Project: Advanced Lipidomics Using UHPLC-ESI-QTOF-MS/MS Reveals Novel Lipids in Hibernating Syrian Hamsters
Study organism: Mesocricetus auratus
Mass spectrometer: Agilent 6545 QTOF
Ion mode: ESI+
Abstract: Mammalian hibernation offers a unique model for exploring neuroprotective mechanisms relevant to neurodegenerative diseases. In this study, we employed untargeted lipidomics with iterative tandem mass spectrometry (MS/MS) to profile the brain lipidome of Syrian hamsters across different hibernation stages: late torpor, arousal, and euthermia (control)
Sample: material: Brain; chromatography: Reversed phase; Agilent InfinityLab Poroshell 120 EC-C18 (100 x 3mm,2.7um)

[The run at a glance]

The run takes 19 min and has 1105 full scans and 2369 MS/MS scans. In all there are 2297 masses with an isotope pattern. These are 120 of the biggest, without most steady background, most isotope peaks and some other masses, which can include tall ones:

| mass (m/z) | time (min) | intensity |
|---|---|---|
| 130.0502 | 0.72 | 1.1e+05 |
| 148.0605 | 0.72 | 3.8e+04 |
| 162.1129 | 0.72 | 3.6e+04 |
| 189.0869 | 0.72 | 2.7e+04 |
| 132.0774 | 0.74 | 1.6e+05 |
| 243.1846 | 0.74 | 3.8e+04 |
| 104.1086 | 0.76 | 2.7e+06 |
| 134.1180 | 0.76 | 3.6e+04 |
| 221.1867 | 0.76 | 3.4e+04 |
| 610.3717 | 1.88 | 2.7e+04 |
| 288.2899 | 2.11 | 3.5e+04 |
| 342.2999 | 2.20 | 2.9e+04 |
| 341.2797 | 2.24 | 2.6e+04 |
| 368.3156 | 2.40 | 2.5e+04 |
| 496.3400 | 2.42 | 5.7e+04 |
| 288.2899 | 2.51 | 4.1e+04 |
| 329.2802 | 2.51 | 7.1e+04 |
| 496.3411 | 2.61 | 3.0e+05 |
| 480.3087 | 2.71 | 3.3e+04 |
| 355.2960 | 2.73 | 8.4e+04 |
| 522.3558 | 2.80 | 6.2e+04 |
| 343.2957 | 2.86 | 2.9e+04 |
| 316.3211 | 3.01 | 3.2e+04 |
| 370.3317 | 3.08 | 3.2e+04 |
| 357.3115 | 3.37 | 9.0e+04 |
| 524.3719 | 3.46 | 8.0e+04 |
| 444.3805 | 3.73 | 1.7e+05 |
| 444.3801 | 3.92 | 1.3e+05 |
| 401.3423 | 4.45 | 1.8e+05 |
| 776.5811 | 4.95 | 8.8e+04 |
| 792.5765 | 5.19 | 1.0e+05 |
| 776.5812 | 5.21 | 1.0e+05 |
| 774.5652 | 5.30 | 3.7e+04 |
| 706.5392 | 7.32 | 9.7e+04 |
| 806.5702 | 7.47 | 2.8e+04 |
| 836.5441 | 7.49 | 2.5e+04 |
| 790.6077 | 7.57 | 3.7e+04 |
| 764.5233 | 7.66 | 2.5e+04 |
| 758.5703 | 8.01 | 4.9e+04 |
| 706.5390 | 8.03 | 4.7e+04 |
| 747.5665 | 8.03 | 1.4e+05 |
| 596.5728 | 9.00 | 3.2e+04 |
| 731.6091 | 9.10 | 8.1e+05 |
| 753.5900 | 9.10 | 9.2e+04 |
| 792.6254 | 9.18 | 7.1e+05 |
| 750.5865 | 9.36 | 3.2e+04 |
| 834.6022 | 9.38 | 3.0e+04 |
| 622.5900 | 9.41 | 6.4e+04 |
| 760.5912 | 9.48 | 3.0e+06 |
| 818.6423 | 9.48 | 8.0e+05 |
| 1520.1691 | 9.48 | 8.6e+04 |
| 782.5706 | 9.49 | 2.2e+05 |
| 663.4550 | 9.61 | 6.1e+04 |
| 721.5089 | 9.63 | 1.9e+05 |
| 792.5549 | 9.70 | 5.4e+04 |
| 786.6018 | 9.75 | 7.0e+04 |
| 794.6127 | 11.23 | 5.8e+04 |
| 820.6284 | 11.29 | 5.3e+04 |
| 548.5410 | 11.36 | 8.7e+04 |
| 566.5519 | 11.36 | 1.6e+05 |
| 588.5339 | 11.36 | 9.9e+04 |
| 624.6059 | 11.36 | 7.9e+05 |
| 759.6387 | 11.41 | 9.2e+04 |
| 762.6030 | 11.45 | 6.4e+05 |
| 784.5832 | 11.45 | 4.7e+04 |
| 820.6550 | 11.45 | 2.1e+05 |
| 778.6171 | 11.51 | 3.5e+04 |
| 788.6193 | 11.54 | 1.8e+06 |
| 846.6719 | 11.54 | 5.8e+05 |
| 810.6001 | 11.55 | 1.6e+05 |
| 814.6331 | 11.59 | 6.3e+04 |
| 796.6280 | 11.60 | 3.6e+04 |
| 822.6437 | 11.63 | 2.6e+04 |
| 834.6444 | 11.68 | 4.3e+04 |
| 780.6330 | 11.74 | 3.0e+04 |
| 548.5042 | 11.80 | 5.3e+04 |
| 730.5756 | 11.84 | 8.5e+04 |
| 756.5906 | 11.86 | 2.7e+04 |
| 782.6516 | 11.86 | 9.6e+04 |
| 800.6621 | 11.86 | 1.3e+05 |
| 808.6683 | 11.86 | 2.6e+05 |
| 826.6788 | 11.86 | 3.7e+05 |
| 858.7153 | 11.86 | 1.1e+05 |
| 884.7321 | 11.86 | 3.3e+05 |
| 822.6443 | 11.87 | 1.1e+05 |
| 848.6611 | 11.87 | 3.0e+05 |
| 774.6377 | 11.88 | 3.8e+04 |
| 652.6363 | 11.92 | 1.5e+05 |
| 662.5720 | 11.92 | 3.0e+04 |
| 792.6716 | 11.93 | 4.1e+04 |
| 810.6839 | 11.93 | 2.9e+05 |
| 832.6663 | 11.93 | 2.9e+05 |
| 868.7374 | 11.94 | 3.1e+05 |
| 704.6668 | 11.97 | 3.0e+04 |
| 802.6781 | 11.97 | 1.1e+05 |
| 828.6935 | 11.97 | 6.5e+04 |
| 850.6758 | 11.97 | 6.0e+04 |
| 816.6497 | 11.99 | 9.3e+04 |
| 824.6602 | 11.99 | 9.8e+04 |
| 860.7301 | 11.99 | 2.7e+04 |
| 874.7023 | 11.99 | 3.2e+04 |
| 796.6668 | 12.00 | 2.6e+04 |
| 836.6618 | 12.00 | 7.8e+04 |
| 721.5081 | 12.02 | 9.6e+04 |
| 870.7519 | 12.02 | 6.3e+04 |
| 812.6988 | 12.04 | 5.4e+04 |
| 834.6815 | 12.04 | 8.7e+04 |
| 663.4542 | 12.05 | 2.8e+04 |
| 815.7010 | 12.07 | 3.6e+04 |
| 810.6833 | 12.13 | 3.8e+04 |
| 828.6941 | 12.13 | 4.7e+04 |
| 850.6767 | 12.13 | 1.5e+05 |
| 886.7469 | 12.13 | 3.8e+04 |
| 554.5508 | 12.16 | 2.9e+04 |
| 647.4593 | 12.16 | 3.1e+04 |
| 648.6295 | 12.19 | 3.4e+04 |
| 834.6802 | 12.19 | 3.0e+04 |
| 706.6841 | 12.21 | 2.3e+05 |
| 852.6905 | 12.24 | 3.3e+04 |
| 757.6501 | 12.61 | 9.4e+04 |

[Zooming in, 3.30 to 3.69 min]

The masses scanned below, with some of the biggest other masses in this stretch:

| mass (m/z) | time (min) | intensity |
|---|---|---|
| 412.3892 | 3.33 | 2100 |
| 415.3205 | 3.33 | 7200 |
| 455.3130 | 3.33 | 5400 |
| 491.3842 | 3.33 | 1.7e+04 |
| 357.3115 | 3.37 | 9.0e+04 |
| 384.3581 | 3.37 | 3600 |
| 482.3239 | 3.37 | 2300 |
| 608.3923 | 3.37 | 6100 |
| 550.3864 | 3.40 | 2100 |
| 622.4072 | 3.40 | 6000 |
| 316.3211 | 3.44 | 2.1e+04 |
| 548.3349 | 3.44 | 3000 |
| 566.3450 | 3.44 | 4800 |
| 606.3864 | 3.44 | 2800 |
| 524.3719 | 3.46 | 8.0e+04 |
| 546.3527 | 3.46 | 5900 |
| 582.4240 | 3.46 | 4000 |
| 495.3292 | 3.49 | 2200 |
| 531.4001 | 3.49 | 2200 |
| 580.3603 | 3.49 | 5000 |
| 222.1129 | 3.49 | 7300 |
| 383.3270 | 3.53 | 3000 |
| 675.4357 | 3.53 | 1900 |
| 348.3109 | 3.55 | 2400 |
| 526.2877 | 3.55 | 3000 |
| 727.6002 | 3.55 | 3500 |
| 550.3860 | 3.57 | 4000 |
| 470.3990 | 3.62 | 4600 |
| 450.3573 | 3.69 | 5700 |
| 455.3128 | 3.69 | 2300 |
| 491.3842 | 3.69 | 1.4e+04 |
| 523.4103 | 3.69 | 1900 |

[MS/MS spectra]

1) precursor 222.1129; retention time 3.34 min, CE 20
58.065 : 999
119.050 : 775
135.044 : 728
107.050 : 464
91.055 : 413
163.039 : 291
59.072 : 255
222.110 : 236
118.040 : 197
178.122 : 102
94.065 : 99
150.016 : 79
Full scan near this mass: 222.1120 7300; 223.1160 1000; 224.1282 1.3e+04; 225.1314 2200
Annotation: The ion is C12H16NO3+.
Peaks:
- 58.065 C3H8N+
- 91.055 C7H7+
- 94.065 C6H8N+
- 107.050 C7H7O+
- 119.050 C8H7O+
- 135.044 C8H7O2+ (C4H9NO lost)
- 163.039 C9H7O3+ (C3H9N lost)
- 178.122 C11H16NO+ (CO2 lost)
- 222.110 C12H16NO3+ precursor

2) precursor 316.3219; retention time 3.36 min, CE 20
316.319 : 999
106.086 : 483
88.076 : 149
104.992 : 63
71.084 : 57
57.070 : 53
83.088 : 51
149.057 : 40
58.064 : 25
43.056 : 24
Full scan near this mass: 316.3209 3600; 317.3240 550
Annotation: The ion is C19H42NO2+.
Peaks:
- 57.070 C4H9+
- 58.064 C3H8N+
- 88.076 C4H10NO+
- 106.086 C4H12NO2+
- 316.319 C19H42NO2+ precursor

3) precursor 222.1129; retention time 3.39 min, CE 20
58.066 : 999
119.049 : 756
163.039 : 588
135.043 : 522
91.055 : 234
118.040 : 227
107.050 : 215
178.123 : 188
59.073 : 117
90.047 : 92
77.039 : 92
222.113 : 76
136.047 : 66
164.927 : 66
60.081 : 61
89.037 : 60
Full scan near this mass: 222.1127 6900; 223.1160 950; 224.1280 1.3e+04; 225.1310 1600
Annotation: The ion is C12H16NO3+.
Peaks:
- 58.066 C3H8N+
- 60.081 C3H10N+
- 77.039 C6H5+
- 91.055 C7H7+
- 107.050 C7H7O+
- 118.040 C8H6O+•
- 119.049 C8H7O+
- 135.043 C8H7O2+ (C4H9NO lost)
- 163.039 C9H7O3+ (C3H9N lost)
- 178.123 C11H16NO+ (CO2 lost)
- 222.113 C12H16NO3+ precursor

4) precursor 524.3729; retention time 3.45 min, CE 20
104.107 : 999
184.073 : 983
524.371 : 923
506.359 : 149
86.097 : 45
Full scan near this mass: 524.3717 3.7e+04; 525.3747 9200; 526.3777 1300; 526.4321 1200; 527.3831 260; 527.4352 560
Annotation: lysophosphatidylcholine; LPC 18:0; C26H54NO7P; [M+H]+. Branching and the place of the chain on the backbone are not determined.
Peaks:
- 86.097 C5H12N+
- 104.107 C5H14NO+
- 184.073 C5H15NO4P+
- 506.359 C26H53NO6P+ (H2O lost)
- 524.371 C26H55NO7P+ precursor

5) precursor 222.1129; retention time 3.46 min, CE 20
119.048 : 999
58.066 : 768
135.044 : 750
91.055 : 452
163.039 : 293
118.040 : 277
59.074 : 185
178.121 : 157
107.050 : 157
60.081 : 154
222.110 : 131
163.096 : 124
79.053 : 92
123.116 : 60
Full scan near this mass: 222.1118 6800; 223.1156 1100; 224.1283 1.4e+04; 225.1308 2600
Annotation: The ion is C12H16NO3+.
Peaks:
- 58.066 C3H8N+
- 60.081 C3H10N+
- 91.055 C7H7+
- 107.050 C7H7O+
- 119.048 C8H7O+
- 123.116 C9H15+ (C3HNO3 lost)
- 135.044 C8H7O2+ (C4H9NO lost)
- 163.039 C9H7O3+ (C3H9N lost)
- 222.110 C12H16NO3+ precursor

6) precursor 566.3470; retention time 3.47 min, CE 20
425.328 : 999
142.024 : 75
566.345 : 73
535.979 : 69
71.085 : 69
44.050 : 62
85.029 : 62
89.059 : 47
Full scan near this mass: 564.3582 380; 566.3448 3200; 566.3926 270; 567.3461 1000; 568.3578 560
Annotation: By mass alone: 85.029 C4H5O2+, 44.050 C2H6N+.

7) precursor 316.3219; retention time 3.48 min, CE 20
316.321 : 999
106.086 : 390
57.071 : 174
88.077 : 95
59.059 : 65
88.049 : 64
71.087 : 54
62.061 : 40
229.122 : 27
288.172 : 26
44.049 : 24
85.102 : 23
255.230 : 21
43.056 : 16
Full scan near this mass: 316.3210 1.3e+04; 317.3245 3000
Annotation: The ion is C19H42NO2+. A better scan would help confirm this.
Peaks:
- 44.049 C2H6N+
- 57.071 C4H9+
- 106.086 C4H12NO2+
- 316.321 C19H42NO2+ precursor

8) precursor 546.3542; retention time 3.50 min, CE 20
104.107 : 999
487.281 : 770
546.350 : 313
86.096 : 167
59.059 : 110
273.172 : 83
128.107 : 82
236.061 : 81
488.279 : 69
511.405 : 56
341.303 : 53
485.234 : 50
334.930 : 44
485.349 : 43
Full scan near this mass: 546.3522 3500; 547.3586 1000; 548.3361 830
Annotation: Comes out with scan 4, and the two masses fit one molecule, C26H54NO7P, as [M+H]+ there and [M+Na]+ here. Tentative: LPC 18:0 (C26H54NO7P, [M+Na]+). The spectrum gives chain length, not branching or attachment site. Class: lysophosphatidylcholine.
Peaks:
- 86.096 C5H12N+
- 104.107 C5H14NO+
- 487.281 C23H45NaO7P+ (C3H9N lost)
- 546.350 C26H54NNaO7P+ precursor

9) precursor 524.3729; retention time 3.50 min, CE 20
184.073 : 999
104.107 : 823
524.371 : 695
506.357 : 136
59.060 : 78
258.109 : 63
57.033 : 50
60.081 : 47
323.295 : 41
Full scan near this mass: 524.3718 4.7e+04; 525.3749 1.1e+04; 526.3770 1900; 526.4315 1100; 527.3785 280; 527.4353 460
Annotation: [M+H]+ of LPC 18:0, C26H54NO7P (rule-based lipid annotation). The spectrum gives chain length, not branching or attachment site.
Peaks:
- 57.033 C3H5O+
- 60.081 C3H10N+
- 104.107 C5H14NO+
- 184.073 C5H15NO4P+
- 258.109 C8H21NO6P+
- 323.295 C21H39O2+
- 524.371 C26H55NO7P+ precursor

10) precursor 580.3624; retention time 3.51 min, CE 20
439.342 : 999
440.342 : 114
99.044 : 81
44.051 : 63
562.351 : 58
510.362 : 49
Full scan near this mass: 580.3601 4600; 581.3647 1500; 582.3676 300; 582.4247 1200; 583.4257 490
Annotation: The ion is C28H55NO9P+. Class: Glycerophospholipids.
Peaks:
- 99.044 C5H7O2+
- 439.342 C26H47O5+
- 562.351 C28H53NO8P+ (H2O lost)

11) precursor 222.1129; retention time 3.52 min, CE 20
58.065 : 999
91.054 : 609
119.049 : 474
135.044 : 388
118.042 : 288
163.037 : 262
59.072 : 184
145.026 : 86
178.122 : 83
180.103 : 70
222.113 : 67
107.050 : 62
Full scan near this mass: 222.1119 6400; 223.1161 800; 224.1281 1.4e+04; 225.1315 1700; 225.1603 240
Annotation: The ion is C12H16NO3+.
Peaks:
- 58.065 C3H8N+
- 91.054 C7H7+
- 107.050 C7H7O+
- 118.042 C8H6O+•
- 119.049 C8H7O+
- 135.044 C8H7O2+ (C4H9NO lost)
- 178.122 C11H16NO+ (CO2 lost)
- 222.113 C12H16NO3+ precursor

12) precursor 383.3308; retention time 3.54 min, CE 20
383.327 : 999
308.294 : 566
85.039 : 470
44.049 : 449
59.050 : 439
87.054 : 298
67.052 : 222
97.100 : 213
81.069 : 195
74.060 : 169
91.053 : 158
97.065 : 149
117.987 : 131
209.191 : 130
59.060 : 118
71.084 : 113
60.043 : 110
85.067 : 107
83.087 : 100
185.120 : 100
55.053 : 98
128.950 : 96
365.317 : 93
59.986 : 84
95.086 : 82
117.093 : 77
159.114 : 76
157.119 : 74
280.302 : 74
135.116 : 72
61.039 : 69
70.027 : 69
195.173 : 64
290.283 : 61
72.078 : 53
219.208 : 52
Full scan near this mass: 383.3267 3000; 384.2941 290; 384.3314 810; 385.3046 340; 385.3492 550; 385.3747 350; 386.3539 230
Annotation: By mass alone: 135.116 C10H15+, 97.065 C6H9O+, 95.086 C7H11+, 85.039 C3H5N2O+, 74.060 C3H8NO+, 59.060 C2H7N2+, 59.050 C3H7O+, 44.049 C2H6N+.

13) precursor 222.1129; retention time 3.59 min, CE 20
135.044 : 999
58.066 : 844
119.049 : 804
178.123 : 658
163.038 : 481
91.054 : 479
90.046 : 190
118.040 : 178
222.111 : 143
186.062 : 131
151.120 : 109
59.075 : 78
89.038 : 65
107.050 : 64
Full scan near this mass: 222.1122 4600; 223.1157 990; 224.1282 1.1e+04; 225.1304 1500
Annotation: The ion is C12H16NO3+.
Peaks:
- 58.066 C3H8N+
- 89.038 C7H5+
- 90.046 C7H6+•
- 91.054 C7H7+
- 107.050 C7H7O+
- 119.049 C8H7O+
- 135.044 C8H7O2+ (C4H9NO lost)
- 163.038 C9H7O3+ (C3H9N lost)
- 178.123 C11H16NO+ (CO2 lost)
- 222.111 C12H16NO3+ precursor

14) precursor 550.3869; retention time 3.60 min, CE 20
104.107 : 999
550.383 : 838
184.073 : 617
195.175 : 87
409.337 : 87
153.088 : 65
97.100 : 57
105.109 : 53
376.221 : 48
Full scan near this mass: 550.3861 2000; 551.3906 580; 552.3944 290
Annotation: Level 3: LPC 20:1 | C28H56NO7P | [M+H]+.
Peaks:
- 97.100 C7H13+
- 104.107 C5H14NO+
- 184.073 C5H15NO4P+
- 195.175 C13H23O+
- 550.383 C28H57NO7P+ precursor

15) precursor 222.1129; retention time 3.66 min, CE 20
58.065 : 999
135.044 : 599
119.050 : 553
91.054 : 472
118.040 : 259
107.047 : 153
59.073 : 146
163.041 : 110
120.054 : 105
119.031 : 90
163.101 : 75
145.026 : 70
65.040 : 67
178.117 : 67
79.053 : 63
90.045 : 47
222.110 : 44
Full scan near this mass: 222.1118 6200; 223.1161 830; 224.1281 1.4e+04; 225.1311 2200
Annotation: The ion is C12H16NO3+. A better scan would help confirm this.
Peaks:
- 58.065 C3H8N+
- 79.053 C6H7+
- 91.054 C7H7+
- 118.040 C8H6O+•
- 119.050 C8H7O+
- 135.044 C8H7O2+ (C4H9NO lost)
- 222.110 C12H16NO3+ precursor

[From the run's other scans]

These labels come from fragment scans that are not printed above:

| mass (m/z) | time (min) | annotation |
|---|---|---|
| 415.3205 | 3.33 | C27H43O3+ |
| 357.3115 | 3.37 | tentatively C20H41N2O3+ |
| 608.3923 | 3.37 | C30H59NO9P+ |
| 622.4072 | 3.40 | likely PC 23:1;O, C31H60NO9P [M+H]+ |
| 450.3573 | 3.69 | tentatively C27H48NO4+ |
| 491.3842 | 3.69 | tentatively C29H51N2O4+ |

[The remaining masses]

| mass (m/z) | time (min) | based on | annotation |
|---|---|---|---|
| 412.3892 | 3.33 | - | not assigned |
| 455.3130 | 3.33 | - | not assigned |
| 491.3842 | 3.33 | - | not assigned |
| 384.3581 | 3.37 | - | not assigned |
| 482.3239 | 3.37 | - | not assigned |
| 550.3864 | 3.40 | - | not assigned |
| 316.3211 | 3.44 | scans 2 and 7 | C19H42NO2+ |
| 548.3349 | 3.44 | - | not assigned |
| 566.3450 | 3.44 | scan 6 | not assigned |
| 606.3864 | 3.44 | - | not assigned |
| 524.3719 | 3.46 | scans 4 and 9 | LPC 18:0, C26H54NO7P [M+H]+ |
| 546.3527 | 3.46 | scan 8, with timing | probably [M+Na]+ of the molecule that gives 524.3719 (LPC 18:0) |
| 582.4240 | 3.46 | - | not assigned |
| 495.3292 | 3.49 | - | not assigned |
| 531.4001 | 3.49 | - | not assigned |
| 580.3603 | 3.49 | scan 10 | C28H55NO9P+ |
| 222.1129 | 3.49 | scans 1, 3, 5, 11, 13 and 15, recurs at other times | C12H16NO3+ (perhaps background, or a peak's tail) |
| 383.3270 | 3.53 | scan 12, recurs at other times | not assigned (perhaps background, or a peak's tail) |
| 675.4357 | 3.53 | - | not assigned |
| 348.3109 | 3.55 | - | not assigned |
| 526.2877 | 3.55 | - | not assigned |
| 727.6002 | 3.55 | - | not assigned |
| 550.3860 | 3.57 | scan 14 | LPC 20:1, C28H56NO7P [M+H]+ |
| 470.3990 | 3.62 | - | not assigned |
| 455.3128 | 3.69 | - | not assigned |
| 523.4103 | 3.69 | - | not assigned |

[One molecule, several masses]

- At 3.46 min, 2 masses probably come from one molecule, LPC 18:0 (C26H54NO7P): 524.3719 [M+H]+ and 546.3527 [M+Na]+.